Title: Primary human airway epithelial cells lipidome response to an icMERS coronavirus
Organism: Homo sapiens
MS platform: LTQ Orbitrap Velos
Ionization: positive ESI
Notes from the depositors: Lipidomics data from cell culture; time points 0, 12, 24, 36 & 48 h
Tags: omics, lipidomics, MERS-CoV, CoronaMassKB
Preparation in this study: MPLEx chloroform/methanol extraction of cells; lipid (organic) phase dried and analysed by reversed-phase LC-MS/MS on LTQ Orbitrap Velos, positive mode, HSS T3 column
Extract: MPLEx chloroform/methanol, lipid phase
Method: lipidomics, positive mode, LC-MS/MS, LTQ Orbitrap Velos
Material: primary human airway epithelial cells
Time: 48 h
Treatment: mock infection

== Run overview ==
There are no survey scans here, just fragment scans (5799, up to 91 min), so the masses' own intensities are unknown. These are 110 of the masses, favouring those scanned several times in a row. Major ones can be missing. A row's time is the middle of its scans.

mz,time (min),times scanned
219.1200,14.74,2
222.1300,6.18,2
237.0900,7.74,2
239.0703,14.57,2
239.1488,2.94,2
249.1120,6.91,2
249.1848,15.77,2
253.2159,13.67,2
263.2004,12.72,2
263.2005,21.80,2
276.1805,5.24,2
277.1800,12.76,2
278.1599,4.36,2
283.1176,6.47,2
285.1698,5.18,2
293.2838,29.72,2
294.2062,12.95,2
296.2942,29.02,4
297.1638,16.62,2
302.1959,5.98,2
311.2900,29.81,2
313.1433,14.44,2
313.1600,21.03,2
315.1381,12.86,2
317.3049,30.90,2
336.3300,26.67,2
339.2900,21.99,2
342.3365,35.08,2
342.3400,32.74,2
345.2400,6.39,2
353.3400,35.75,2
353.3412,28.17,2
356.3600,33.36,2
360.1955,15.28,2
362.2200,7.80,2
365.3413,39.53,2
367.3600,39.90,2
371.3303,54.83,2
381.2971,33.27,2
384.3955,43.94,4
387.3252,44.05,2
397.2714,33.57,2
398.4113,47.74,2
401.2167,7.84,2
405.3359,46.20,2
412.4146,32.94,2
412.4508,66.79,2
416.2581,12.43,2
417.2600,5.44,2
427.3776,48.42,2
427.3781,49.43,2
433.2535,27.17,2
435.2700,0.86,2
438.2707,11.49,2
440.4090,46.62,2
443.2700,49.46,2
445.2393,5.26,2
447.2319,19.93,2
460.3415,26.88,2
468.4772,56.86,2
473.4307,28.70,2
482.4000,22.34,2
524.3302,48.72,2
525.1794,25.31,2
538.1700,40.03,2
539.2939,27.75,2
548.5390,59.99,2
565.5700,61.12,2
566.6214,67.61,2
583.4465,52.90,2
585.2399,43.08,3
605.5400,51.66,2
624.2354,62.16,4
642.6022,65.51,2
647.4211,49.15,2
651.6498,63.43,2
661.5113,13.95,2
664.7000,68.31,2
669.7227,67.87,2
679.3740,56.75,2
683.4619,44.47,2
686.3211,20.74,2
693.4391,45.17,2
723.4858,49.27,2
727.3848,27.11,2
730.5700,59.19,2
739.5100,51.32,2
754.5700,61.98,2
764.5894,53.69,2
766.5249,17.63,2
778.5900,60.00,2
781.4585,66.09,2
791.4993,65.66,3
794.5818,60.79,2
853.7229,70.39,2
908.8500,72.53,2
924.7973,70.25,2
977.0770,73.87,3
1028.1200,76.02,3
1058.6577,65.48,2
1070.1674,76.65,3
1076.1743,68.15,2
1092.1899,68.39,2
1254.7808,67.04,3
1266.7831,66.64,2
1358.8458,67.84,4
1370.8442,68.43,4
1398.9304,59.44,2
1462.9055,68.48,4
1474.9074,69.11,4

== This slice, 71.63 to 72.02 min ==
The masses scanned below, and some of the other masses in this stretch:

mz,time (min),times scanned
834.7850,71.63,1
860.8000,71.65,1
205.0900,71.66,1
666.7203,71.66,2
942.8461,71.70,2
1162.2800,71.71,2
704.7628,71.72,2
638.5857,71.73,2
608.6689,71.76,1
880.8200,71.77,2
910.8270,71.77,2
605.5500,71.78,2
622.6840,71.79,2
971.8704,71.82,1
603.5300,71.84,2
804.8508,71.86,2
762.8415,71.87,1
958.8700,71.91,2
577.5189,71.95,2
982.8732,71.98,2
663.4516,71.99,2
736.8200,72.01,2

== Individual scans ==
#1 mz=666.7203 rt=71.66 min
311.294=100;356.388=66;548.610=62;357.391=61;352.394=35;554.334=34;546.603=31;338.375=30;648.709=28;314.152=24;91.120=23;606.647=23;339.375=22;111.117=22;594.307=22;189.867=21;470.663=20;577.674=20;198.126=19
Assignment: Losses from the precursor: H2O to 648.709. Small ions: 111.117 C8H15+.

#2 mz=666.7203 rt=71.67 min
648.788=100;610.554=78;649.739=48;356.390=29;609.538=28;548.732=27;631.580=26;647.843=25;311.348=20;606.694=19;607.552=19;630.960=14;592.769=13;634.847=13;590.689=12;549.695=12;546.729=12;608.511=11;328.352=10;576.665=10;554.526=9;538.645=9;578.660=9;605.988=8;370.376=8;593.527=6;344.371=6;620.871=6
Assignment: Reads as inorganic or metal-containing ion. Confidence 0.65.

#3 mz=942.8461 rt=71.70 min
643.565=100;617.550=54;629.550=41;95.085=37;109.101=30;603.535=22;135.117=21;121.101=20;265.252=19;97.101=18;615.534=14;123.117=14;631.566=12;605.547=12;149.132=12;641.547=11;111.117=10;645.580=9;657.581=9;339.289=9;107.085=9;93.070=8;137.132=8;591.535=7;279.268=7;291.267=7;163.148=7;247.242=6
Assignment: triacylglycerol; TG 57:4; C60H108O6; [M+NH4]+. Only the total of carbons and double bonds is known.
Peaks: 657.581 C43H77O4+; 645.580 C42H77O4+; 643.565 C42H75O4+; 641.547 C42H73O4+; 631.566 C41H75O4+; 629.550 C41H73O4+; 617.550 C40H73O4+; 615.534 C40H71O4+; 605.547 C39H73O4+; 603.535 C39H71O4+; 591.535 C38H71O4+; 339.289 C21H39O3+; 291.267 C20H35O+; 279.268 C19H35O+; 265.252 C18H33O+; 247.242 C18H31+; 163.148 C12H19+; 149.132 C11H17+; 137.132 C10H17+; 135.117 C10H15+; 123.117 C9H15+; 121.101 C9H13+; 111.117 C8H15+; 109.101 C8H13+; 107.085 C8H11+; 97.101 C7H13+; 95.085 C7H11+; 93.070 C7H9+

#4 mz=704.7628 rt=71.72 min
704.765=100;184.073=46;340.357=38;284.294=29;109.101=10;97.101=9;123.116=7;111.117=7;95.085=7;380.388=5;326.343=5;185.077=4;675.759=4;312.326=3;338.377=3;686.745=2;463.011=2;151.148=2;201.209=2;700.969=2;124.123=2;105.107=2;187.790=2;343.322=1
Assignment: Small ions: 123.116 C9H15+, 111.117 C8H15+, 109.101 C8H13+, 97.101 C7H13+, 95.085 C7H11+.

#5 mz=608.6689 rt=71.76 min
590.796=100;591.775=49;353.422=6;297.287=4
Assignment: Ion formula probably C41H86NO+.

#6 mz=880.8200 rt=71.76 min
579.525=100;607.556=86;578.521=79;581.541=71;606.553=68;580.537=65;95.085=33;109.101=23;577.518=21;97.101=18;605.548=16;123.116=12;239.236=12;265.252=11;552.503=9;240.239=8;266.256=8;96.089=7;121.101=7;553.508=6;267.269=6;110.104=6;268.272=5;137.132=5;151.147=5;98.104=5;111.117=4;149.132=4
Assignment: Small ions: 123.116 C9H15+, 121.101 C9H13+, 109.101 C8H13+, 97.101 C7H13+, 95.085 C7H11+.

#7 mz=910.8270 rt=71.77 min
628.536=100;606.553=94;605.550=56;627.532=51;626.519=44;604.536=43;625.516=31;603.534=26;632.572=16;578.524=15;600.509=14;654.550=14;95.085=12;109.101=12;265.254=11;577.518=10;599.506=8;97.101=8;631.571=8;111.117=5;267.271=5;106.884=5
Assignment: Ion formula probably C59H108NO5+. A better scan would help confirm this.

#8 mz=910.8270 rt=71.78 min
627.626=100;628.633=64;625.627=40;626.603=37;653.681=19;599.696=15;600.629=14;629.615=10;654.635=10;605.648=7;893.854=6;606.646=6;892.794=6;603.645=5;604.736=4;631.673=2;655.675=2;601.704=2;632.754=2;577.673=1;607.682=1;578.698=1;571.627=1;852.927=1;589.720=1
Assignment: Ion formula probably C59H108NO5+. A better scan would help confirm this. Confidence 0.66.
Peaks: 653.681 C43H89O3+; 627.626 C40H83O4+; 625.627 C44H81O+; 603.645 C42H83O+

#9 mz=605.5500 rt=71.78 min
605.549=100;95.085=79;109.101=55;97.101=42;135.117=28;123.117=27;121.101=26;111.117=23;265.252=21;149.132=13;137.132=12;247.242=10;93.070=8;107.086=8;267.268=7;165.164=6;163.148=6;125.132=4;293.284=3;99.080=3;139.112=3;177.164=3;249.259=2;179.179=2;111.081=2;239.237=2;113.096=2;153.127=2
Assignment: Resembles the [M+H-H2O]+ spectrum of DG 34:1 (m/z 577.5190); the precursor differs by +C2H4. (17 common, 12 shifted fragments) That gives C39H73O4+. The scaffold is a hypothesis.
Peaks: 605.549 precursor; 293.284 C20H37O+; 267.268 C18H35O+; 265.252 C18H33O+; 247.242 C18H31+; 239.237 C16H31O+; 179.179 C13H23+; 177.164 C13H21+; 165.164 C12H21+; 163.148 C12H19+; 149.132 C11H17+; 139.112 C9H15O+; 137.132 C10H17+; 135.117 C10H15+; 125.132 C9H17+; 123.117 C9H15+; 121.101 C9H13+; 113.096 C7H13O+; 111.117 C8H15+; 111.081 C7H11O+; 109.101 C8H13+; 107.086 C8H11+; 99.080 C6H11O+; 97.101 C7H13+; 95.085 C7H11+; 93.070 C7H9+

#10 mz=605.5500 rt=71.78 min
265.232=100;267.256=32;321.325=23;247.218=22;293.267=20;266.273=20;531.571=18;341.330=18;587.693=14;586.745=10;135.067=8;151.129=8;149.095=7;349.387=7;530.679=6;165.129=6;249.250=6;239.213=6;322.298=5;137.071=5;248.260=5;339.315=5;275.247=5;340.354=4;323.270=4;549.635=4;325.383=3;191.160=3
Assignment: Ion formula C39H73O4+; adduct and structure open. A better scan would help confirm this.

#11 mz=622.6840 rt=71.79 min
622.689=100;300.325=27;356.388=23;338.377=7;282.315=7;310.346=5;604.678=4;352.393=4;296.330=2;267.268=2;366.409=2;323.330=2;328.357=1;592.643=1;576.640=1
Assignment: Candidate ion formulas, none certain: C42H88NO+ 0.87. Assuming C42H88NO+: assigned ions: 366.409 C25H52N+, 356.388 C23H50NO+, 352.393 C24H50N+, 338.377 C23H48N+, 328.357 C21H46NO+, 323.330 C22H43O+, 310.346 C21H44N+, 300.325 C19H42NO+, 296.330 C20H42N+, 282.315 C19H40N+, 267.268 C18H35O+.

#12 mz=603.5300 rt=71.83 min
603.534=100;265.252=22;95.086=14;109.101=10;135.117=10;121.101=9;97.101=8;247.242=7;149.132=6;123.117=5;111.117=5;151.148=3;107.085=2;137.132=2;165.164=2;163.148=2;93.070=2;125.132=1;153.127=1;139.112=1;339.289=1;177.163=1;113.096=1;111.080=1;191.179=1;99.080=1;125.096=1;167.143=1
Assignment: C39H71O4+; most likely C39H72O5 as [M+H-H2O]+. No structure assigned. Confidence 0.96. Likely class: Glycerolipids.
Peaks: 603.534 precursor; 339.289 C21H39O3+; 265.252 C18H33O+; 247.242 C18H31+; 177.163 C13H21+; 165.164 C12H21+; 163.148 C12H19+; 153.127 C10H17O+; 151.148 C11H19+; 149.132 C11H17+; 139.112 C9H15O+; 137.132 C10H17+; 135.117 C10H15+; 125.132 C9H17+; 123.117 C9H15+; 121.101 C9H13+; 113.096 C7H13O+; 111.117 C8H15+; 111.080 C7H11O+; 109.101 C8H13+; 107.085 C8H11+; 97.101 C7H13+; 95.086 C7H11+; 93.070 C7H9+

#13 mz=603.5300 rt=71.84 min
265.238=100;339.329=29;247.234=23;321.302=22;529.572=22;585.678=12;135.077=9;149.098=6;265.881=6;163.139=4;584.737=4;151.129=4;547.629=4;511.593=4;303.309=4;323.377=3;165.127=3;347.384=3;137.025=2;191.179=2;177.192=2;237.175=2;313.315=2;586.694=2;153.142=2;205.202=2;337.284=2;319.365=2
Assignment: Ion formula C39H71O4+; adduct and structure open. A better scan would help confirm this. Much of the strong signal is not assigned to this ion.

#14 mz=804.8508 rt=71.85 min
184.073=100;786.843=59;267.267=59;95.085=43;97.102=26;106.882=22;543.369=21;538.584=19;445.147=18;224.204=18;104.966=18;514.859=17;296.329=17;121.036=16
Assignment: Losses from the precursor: H2O to 786.843. Small ions: 95.085 C7H11+.

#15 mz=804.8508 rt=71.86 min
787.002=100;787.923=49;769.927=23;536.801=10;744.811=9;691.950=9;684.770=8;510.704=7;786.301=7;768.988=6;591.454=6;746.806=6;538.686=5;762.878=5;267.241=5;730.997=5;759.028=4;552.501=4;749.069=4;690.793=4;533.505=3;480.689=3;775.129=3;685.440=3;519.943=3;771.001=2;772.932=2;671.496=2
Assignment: Ion formula probably C54H110NO2+. A better scan would help confirm this.

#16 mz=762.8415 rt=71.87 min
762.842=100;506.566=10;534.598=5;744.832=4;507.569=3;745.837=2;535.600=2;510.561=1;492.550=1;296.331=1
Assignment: Tentatively hexadecyl-hydroxy-dioctadecylazanium, CCCCCCCCCCCCCCCCCC[N+](O)(CCCCCCCCCCCCCCCC)CCCCCCCCCCCCCCCCCC or a related isomer (C52H108NO, [M]+). Confidence 0.69.
Peaks: 762.842 precursor; 744.832 C52H106N+ (loss of H2O); 534.598 C37H76N+; 510.561 C34H72NO+; 506.566 C35H72N+; 492.550 C34H70N+; 296.331 C20H42N+

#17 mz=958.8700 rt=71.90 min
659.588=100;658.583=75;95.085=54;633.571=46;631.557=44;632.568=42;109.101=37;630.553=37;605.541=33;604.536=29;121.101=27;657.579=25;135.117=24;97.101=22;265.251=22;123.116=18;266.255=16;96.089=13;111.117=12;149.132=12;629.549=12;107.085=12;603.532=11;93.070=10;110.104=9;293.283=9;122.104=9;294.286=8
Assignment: Small ions: 149.132 C11H17+, 135.117 C10H15+, 123.116 C9H15+, 121.101 C9H13+, 111.117 C8H15+, 109.101 C8H13+, 107.085 C8H11+, 97.101 C7H13+, 95.085 C7H11+, 93.070 C7H9+.

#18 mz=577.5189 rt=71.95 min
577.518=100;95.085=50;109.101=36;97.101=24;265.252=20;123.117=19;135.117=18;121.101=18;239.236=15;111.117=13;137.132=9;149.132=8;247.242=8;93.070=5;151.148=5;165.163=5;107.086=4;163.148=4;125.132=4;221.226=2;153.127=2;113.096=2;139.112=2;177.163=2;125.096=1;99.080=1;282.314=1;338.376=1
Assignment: Ion formula C37H69O4+; adduct and structure open. Confidence 1.00. Likely class: Glycerolipids.
Peaks: 577.518 precursor; 265.252 C18H33O+; 247.242 C18H31+; 239.236 C16H31O+; 221.226 C16H29+; 165.163 C12H21+; 163.148 C12H19+; 153.127 C10H17O+; 151.148 C11H19+; 149.132 C11H17+; 137.132 C10H17+; 135.117 C10H15+; 125.132 C9H17+; 123.117 C9H15+; 121.101 C9H13+; 111.117 C8H15+; 109.101 C8H13+; 107.086 C8H11+; 97.101 C7H13+; 95.085 C7H11+; 93.070 C7H9+

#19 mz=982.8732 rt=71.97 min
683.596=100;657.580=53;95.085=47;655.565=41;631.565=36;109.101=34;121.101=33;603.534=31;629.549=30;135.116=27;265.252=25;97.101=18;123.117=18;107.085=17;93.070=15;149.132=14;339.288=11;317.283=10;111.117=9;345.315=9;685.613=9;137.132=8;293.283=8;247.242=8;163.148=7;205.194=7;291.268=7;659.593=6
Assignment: Lipid: TG 60:5 (C63H112O6, [M+NH4]+).
Peaks: 685.613 C45H81O4+; 683.596 C45H79O4+; 659.593 C43H79O4+; 657.580 C43H77O4+; 655.565 C43H75O4+; 631.565 C41H75O4+; 629.549 C41H73O4+; 603.534 C39H71O4+; 345.315 C24H41O+; 339.288 C21H39O3+; 317.283 C22H37O+; 293.283 C20H37O+; 291.268 C20H35O+; 265.252 C18H33O+; 247.242 C18H31+; 205.194 C15H25+; 163.148 C12H19+; 149.132 C11H17+; 137.132 C10H17+; 135.116 C10H15+; 123.117 C9H15+; 121.101 C9H13+; 111.117 C8H15+; 109.101 C8H13+; 107.085 C8H11+; 97.101 C7H13+; 95.085 C7H11+; 93.070 C7H9+

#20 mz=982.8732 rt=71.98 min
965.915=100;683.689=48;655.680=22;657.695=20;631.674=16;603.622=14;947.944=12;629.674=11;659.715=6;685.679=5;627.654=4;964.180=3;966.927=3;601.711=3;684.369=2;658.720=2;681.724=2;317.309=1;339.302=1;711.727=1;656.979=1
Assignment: Ion formula C63H116NO6+; adduct and structure open. A better scan would help confirm this.

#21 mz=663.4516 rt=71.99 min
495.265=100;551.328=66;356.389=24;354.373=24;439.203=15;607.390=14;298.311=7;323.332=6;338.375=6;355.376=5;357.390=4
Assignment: Tentatively Tris(2,4-di-tert-butylphenyl)phosphate, CC(C)(C)c1ccc(OP(=O)(Oc2ccc(C(C)(C)C)cc2C(C)(C)C)Oc2ccc(C(C)(C)C)cc2C(C)(C)C)c(C(C)(C)C)c1 (C42H63O4P, [M+H]+). Confidence 0.64.
Peaks: 607.390 C38H56O4P+ (loss of C4H8); 551.328 C34H48O4P+ (loss of C8H16); 495.265 C30H40O4P+ (loss of C12H24); 439.203 C26H32O4P+; 323.332 C22H43O+
Possible structures for C42H63O4P [M+H]+ (probability): Tris(2,4-di-tert-butylphenyl)phosphate, CC(C)(C)c1ccc(OP(=O)(Oc2ccc(C(C)(C)C)cc2C(C)(C)C)Oc2ccc(C(C)(C)C)cc2C(C)(C)C)c(C(C)(C)C)c1 (0.64); not listed (0.36)

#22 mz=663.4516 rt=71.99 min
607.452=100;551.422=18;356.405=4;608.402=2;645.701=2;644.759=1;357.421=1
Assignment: Ion formula C42H64O4P+; adduct and structure open. A better scan would help confirm this.

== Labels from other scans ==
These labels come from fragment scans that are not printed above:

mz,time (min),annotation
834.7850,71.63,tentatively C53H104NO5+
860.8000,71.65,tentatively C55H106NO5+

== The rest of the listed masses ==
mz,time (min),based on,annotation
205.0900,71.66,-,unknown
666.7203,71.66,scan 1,unknown
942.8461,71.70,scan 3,"TG 57:4, C60H108O6 [M+NH4]+"
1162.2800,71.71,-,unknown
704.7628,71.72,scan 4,unknown
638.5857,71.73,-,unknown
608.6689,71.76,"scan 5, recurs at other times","tentatively C41H86NO+ (perhaps background, or a peak's tail)"
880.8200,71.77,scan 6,unknown
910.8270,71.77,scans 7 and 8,tentatively C59H108NO5+
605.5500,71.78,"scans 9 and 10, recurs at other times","C39H73O4+ (perhaps background, or a peak's tail)"
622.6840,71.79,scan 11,unknown
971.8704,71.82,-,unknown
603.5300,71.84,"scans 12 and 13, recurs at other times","probably C39H72O5 [M+H-H2O]+ (perhaps background, or a peak's tail)"
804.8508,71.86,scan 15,tentatively C54H110NO2+
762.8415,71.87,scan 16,"tentatively hexadecyl-hydroxy-dioctadecylazanium or an isomer, C52H108NO [M]+, usually a lab contaminant"
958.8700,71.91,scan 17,unknown
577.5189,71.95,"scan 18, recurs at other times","C37H69O4+ (perhaps background, or a peak's tail)"
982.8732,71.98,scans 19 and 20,"TG 60:5, C63H112O6 [M+NH4]+"
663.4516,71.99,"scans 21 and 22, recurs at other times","tentatively Tris(2,4-di-tert-butylphenyl)phosphate, C42H63O4P [M+H]+, usually a lab contaminant (perhaps background, or a peak's tail)"
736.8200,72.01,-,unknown